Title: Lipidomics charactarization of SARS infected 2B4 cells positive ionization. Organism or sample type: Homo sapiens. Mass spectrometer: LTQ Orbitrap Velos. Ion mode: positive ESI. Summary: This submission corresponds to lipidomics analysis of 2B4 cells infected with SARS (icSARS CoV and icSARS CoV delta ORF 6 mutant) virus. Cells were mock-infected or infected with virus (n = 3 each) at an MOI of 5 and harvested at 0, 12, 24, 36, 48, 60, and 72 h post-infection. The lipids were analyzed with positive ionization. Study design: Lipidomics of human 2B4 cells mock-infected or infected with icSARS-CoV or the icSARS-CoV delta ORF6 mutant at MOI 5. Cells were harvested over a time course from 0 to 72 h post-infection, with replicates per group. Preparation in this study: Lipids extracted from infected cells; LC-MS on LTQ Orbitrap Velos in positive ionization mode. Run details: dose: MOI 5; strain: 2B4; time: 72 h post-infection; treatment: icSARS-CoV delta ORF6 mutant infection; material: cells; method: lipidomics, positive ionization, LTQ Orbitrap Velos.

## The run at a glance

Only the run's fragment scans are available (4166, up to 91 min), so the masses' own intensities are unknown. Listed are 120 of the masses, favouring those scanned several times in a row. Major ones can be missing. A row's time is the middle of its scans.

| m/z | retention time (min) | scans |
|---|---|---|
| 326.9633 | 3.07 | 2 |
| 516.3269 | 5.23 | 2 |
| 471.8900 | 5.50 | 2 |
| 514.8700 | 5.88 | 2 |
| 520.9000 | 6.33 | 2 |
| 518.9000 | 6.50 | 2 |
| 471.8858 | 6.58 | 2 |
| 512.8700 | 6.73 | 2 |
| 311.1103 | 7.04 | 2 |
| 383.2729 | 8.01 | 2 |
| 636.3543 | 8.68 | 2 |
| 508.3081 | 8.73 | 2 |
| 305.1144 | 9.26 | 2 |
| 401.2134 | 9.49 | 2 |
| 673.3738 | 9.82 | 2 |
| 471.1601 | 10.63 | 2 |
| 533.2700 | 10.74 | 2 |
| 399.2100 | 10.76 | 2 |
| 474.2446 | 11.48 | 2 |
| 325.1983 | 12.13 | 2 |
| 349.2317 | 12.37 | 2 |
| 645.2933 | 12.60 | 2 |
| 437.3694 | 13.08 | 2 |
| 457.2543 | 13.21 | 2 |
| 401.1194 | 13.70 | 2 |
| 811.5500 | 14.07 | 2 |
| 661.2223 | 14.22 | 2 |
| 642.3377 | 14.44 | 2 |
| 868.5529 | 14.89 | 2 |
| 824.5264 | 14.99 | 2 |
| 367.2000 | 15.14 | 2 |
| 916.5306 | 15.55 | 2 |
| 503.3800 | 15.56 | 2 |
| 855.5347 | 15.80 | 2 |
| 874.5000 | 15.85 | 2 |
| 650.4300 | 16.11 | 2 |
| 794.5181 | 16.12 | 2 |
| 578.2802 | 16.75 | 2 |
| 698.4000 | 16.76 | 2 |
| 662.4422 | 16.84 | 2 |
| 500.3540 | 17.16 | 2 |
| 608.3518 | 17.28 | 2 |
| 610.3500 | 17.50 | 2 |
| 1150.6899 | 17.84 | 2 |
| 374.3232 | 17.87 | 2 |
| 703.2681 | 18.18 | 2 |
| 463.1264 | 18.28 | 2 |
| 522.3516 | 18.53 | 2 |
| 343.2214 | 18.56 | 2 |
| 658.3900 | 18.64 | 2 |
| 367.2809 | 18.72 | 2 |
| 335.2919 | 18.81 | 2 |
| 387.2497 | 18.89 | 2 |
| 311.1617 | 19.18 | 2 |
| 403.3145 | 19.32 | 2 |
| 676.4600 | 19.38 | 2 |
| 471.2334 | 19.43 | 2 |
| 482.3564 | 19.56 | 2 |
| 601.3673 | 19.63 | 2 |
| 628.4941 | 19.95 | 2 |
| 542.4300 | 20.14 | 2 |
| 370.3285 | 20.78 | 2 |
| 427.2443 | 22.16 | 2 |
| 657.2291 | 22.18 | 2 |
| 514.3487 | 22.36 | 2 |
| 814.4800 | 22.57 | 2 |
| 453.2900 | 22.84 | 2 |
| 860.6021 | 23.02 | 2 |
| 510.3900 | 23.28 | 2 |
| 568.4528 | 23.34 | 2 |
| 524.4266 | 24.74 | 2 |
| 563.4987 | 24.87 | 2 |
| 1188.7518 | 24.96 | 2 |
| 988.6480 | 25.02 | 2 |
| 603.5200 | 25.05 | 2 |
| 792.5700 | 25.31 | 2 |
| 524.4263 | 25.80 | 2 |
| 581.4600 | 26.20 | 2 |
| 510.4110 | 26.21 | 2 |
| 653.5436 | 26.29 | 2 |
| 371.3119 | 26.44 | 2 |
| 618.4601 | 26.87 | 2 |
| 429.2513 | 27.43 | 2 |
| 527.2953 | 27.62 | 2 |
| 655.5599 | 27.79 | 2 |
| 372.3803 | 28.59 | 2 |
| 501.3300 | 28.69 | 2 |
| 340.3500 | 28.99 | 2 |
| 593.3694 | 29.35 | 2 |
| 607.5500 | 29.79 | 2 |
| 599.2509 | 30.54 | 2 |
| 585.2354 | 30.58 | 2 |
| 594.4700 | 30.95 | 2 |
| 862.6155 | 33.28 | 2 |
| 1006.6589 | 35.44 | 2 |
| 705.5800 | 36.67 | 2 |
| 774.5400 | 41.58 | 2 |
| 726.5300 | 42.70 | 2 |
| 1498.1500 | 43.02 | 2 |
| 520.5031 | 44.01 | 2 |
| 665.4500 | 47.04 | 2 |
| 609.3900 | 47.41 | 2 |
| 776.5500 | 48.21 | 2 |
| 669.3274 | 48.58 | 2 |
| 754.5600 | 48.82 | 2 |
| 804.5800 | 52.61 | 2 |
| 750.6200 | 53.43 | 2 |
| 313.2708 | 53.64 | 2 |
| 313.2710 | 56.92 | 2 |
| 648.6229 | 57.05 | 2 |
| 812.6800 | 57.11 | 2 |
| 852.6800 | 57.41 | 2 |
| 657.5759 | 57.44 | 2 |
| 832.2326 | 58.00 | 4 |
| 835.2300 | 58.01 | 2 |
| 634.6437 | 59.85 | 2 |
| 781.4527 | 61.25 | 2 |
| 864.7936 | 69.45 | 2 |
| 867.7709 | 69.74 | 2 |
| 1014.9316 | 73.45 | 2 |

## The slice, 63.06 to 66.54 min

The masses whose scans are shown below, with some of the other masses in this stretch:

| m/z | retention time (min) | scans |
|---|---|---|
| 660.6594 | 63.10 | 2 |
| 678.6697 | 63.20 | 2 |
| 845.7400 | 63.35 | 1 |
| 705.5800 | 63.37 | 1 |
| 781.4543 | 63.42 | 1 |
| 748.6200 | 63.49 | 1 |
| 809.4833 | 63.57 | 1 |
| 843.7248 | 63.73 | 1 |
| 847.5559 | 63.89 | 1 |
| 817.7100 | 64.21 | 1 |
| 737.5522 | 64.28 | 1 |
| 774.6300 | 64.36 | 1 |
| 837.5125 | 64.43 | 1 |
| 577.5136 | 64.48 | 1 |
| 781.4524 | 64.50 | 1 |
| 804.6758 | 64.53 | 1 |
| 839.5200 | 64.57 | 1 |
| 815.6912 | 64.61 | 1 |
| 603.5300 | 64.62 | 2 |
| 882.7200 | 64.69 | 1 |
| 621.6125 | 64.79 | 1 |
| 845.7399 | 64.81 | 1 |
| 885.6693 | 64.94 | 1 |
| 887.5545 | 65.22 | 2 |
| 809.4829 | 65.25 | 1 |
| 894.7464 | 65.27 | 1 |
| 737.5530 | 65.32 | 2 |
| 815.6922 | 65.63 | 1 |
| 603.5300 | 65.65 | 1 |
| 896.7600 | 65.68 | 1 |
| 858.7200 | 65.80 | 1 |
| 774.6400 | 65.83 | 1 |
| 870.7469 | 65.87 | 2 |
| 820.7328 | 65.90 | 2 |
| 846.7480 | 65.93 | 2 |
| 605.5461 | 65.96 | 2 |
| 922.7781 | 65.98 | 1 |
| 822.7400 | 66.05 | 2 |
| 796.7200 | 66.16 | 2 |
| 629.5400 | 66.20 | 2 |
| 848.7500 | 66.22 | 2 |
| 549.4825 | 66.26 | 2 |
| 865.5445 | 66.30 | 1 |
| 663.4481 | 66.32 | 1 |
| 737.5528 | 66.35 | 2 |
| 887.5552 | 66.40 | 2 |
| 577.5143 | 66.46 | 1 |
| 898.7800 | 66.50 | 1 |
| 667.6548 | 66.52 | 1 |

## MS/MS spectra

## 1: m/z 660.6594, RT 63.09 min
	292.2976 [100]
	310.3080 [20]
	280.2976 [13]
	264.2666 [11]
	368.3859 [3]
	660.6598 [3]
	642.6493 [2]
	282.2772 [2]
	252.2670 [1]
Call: Ion formula C44H86NO2+; adduct and structure open.
Fragment ions:
660.6598 precursor
310.3080 C20H40NO+
292.2976 C20H38N+
280.2976 C19H38N+
264.2666 C18H34N+

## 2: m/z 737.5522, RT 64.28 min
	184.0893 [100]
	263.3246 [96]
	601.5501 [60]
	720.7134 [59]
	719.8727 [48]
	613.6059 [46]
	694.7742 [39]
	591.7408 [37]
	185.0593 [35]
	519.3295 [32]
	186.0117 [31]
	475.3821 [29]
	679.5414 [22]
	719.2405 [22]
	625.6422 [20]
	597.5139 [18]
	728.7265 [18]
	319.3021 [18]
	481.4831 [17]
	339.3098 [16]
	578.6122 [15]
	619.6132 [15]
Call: Tentative composition C42H78N2O6P+. A better scan would help confirm this.

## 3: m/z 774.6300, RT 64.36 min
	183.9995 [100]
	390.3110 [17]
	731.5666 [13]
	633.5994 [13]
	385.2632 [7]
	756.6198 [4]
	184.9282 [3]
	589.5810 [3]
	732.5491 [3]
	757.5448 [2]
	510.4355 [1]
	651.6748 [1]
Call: Likely the lipid PC O-36:1 (C44H88NO7P, [M+H]+). A better scan would help confirm this.
Fragment ions:
183.9995 C3H7NO6P+

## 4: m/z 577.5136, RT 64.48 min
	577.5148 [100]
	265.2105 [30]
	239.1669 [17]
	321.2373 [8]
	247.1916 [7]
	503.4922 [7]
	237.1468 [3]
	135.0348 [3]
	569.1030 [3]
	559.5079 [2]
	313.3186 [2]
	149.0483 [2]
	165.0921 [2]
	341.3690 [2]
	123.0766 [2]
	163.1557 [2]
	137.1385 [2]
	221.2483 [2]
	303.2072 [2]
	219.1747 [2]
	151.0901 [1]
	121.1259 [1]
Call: Ion formula C37H69O4+; adduct and structure open. A better scan would help confirm this.

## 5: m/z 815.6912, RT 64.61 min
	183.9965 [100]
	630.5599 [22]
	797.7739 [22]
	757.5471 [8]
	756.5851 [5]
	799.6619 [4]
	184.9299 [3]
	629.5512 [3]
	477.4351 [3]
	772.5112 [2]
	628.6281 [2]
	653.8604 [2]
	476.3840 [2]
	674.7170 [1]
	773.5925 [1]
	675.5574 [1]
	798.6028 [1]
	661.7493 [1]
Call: Tentative composition C47H96N2O6P+. A better scan would help confirm this. Some main peaks are unassigned, so the spectrum may be mixed.

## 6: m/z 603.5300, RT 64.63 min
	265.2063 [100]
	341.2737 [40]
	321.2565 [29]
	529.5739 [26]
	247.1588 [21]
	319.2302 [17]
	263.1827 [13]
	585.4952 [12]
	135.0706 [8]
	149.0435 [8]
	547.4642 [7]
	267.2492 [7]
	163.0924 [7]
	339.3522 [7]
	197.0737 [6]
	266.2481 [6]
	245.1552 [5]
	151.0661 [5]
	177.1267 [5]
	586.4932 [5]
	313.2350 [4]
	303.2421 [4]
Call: Ion formula C39H71O4+; adduct and structure open. A better scan would help confirm this.

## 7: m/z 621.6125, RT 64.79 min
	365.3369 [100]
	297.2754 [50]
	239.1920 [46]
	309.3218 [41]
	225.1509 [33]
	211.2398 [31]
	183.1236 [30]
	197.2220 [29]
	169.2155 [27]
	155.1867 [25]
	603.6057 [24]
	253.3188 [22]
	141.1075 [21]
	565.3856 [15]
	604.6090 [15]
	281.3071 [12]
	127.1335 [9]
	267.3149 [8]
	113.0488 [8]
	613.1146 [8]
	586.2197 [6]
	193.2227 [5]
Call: Tentative composition C41H81O3+. A better scan would help confirm this. Some main peaks are unassigned, so the spectrum may be mixed.

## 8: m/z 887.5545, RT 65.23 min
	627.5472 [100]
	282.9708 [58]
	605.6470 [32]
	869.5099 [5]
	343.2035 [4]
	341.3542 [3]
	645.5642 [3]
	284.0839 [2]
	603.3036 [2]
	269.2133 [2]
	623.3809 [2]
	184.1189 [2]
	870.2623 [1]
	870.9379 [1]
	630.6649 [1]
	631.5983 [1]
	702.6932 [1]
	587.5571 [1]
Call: Ion formula C45H85NaO13P+; adduct and structure open. A better scan would help confirm this.

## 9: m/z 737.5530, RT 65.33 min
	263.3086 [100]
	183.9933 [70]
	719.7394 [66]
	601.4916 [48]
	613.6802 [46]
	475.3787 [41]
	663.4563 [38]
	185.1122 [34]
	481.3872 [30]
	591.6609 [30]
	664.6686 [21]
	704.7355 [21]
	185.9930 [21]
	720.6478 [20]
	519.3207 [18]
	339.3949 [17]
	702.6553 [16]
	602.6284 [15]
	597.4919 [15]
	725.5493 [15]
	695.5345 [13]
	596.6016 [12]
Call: Tentative composition C42H78N2O6P+. A better scan would help confirm this.

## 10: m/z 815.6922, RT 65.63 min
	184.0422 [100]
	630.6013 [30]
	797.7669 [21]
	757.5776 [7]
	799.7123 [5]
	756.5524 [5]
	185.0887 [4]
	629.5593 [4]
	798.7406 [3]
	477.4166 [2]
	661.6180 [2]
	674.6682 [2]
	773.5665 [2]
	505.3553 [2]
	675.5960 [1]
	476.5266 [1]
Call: Likely the lipid SM 42:1;O2 (C47H96N2O6P, [M]+). A better scan would help confirm this.

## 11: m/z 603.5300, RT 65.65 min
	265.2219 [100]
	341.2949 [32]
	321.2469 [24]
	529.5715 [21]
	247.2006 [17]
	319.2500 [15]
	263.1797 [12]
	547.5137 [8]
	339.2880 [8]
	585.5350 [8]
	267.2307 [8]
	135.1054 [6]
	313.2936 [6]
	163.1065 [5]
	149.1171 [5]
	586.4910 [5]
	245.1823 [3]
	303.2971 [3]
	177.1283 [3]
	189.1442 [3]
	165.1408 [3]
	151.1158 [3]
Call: Tentative composition C39H71O4+.

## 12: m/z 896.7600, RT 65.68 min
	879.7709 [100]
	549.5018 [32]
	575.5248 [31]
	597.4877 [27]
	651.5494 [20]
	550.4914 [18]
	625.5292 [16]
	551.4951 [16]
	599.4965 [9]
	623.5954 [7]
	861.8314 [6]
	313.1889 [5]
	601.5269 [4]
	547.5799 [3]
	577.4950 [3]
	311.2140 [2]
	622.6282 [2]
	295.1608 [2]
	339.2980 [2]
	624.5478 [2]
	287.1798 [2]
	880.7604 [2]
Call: Tentative composition C57H102NO6+.

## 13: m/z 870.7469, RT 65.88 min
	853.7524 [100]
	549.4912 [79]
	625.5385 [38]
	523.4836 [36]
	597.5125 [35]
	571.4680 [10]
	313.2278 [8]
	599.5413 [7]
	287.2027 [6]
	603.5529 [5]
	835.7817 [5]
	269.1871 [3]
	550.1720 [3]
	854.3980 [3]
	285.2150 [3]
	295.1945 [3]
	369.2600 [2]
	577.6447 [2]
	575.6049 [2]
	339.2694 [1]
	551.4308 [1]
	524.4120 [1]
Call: Tentative composition C55H100NO6+.

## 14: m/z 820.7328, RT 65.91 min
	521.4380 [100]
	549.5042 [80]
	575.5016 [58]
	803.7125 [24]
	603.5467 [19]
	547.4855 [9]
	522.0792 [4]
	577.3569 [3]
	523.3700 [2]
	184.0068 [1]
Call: Tentative composition C51H98NO6+.

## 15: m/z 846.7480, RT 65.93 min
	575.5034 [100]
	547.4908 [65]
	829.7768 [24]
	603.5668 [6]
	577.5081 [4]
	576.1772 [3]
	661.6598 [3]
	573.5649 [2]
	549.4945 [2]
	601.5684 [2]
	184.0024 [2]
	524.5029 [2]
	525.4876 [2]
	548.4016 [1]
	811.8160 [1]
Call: Ion formula C53H100NO6+; adduct and structure open. A better scan would help confirm this.

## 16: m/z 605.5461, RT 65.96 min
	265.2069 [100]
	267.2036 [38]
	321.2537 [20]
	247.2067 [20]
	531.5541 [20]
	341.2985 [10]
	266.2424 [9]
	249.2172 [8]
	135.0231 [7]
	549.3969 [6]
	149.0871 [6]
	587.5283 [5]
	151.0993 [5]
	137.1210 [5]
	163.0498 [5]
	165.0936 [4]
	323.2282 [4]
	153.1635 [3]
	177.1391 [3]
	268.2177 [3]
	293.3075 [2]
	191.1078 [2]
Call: Ion formula C39H73O4+; adduct and structure open. A better scan would help confirm this.

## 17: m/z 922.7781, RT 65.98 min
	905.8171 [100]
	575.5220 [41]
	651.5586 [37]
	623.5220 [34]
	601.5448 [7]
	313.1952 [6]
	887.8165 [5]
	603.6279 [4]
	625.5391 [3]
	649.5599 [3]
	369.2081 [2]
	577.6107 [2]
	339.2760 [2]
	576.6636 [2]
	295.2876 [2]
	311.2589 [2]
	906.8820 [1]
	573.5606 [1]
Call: Tentative composition C59H104NO6+.

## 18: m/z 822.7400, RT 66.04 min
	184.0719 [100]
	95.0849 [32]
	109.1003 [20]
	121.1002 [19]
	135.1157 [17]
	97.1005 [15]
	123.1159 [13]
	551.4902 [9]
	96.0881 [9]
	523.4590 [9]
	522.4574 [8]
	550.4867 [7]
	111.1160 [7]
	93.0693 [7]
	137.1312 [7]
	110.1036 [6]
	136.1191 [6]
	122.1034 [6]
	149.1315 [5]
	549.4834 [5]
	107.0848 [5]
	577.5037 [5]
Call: Fragments with one fitting formula: 149.1315 C11H17+, 137.1312 C10H17+, 135.1157 C10H15+, 123.1159 C9H15+, 121.1002 C9H13+, 111.1160 C8H15+, 109.1003 C8H13+, 107.0848 C8H11+, 97.1005 C7H13+, 95.0849 C7H11+, 93.0693 C7H9+.

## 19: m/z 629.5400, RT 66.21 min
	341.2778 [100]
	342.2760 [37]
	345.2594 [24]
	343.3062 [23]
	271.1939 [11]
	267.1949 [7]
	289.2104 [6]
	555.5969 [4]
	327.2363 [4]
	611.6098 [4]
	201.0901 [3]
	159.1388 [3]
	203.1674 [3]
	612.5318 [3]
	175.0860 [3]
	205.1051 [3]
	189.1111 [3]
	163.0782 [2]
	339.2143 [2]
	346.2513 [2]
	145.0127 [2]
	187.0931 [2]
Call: Formula candidates: C36H73N2O6+, score 0.36.

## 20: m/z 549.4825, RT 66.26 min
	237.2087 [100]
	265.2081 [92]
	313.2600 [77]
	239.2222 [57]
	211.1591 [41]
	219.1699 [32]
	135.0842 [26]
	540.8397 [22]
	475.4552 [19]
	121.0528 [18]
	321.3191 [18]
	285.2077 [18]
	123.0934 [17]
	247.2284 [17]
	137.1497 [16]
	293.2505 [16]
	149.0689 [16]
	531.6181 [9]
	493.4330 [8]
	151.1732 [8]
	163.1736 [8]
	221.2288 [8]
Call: Ion formula C35H65O4+; adduct and structure open. A better scan would help confirm this.

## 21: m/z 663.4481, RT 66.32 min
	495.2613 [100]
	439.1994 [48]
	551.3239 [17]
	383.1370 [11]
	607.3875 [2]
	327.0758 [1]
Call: Likely Tris(2,4-di-tert-butylphenyl)phosphate, CC(C)(C)c1ccc(OP(=O)(Oc2ccc(C(C)(C)C)cc2C(C)(C)C)Oc2ccc(C(C)(C)C)cc2C(C)(C)C)c(C(C)(C)C)c1 or a close isomer (C42H63O4P, [M+H]+). Likely class: Organic phosphoric acids and derivatives.
Fragment ions:
551.3239 C34H48O4P+
495.2613 C30H40O4P+
439.1994 C26H32O4P+
383.1370 C22H24O4P+
Ranked candidates for C42H63O4P [M+H]+:
Tris(2,4-di-tert-butylphenyl)phosphate, CC(C)(C)c1ccc(OP(=O)(Oc2ccc(C(C)(C)C)cc2C(C)(C)C)Oc2ccc(C(C)(C)C)cc2C(C)(C)C)c(C(C)(C)C)c1, p=43%
tris(3,5-ditert-butylphenyl) phosphate, CC(C)(C)c1cc(OP(=O)(Oc2cc(C(C)(C)C)cc(C(C)(C)C)c2)Oc2cc(C(C)(C)C)cc(C(C)(C)C)c2)cc(C(C)(C)C)c1, p=3%
not listed, p=54%

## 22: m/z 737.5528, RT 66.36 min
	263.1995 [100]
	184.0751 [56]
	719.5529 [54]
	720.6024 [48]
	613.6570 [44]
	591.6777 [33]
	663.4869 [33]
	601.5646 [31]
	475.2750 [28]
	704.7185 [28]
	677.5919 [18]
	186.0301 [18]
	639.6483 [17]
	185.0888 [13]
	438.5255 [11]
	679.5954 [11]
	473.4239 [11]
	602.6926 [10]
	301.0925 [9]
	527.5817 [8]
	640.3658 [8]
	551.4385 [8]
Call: A weak lead: SM 37:5;O2, C42H77N2O6P, [M+H]+.

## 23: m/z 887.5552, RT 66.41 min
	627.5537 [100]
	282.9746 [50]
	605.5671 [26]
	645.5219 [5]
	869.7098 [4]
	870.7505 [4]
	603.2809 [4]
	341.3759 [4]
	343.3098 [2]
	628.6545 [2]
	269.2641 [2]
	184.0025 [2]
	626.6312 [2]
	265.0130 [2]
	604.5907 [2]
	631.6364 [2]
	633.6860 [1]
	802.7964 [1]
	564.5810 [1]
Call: C45H85NaO13P+; most likely C45H85O13P as [M+Na]+. No structure assigned. Likely class: Glycerophospholipids. A better scan would help confirm this.

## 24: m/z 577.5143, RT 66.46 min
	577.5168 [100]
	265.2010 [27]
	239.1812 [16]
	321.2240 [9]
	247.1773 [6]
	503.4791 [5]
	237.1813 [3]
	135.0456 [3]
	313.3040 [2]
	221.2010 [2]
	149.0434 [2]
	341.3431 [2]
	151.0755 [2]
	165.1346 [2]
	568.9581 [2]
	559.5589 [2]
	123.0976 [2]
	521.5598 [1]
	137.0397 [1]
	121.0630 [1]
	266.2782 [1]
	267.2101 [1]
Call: Ion formula C37H69O4+; adduct and structure open. A better scan would help confirm this.

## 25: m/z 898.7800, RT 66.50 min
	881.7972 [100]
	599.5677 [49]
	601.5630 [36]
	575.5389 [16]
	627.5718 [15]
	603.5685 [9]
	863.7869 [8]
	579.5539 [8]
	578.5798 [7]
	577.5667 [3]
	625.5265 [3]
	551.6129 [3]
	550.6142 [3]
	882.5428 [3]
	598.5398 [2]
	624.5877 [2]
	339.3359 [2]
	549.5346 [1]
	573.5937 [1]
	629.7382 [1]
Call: Tentative composition C57H104NO6+. A better scan would help confirm this.

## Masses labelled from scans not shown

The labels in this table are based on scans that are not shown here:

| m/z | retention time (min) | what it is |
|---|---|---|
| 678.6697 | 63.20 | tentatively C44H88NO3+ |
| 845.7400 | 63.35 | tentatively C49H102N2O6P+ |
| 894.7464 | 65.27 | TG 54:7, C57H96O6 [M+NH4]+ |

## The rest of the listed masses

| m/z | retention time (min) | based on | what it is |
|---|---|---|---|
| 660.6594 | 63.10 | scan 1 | C44H86NO2+ |
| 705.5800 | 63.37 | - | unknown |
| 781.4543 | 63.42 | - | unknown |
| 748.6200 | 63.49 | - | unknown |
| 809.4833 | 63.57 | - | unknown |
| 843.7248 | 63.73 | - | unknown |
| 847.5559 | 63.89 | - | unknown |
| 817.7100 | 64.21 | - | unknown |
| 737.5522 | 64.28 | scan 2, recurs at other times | tentatively C42H78N2O6P+ (perhaps background, or a peak's tail) |
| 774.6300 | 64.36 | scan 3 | likely PC O-36:1, C44H88NO7P [M+H]+ |
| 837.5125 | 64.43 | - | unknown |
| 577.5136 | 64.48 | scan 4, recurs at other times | probably C37H69O4+ (perhaps background, or a peak's tail) |
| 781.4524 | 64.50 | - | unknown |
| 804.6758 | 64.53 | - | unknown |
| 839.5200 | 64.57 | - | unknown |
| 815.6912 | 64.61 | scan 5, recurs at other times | tentatively C47H96N2O6P+ (the spectrum may be mixed) (perhaps background, or a peak's tail) |
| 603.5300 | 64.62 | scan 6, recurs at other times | probably C39H71O4+ (perhaps background, or a peak's tail) |
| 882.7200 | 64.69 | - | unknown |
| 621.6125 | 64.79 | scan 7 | tentatively C41H81O3+ (the spectrum may be mixed) |
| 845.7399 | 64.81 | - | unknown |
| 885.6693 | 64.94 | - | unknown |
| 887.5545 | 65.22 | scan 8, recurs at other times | probably C45H85NaO13P+ (perhaps background, or a peak's tail) |
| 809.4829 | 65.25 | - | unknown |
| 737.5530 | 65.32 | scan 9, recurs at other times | tentatively C42H78N2O6P+ (perhaps background, or a peak's tail) |
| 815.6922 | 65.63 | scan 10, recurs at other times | likely SM 42:1;O2, C47H96N2O6P [M]+ (perhaps background, or a peak's tail) |
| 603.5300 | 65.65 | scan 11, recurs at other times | tentatively C39H71O4+ (perhaps background, or a peak's tail) |
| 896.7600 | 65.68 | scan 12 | tentatively C57H102NO6+ |
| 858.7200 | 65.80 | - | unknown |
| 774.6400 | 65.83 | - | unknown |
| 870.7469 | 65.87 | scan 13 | tentatively C55H100NO6+ |
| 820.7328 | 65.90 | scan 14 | tentatively C51H98NO6+ |
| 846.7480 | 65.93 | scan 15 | probably C53H100NO6+ |
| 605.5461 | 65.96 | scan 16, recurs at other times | probably C39H73O4+ (perhaps background, or a peak's tail) |
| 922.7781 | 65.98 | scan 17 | tentatively C59H104NO6+ |
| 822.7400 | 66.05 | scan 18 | unknown |
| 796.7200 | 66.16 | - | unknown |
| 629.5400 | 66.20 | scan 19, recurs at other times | unknown (perhaps background, or a peak's tail) |
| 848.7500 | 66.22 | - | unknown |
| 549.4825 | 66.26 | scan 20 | probably C35H65O4+ |
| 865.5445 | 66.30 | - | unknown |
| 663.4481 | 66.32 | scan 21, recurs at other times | likely Tris(2,4-di-tert-butylphenyl)phosphate or an isomer, C42H63O4P [M+H]+, usually a lab contaminant (perhaps background, or a peak's tail) |
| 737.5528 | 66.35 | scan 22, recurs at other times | tentatively SM 37:5;O2, C42H77N2O6P [M+H]+ (perhaps background, or a peak's tail) |
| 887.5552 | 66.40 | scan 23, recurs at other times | probably C45H85O13P [M+Na]+ (perhaps background, or a peak's tail) |
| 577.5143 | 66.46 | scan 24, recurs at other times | probably C37H69O4+ (perhaps background, or a peak's tail) |
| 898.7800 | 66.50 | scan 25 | tentatively C57H104NO6+ |
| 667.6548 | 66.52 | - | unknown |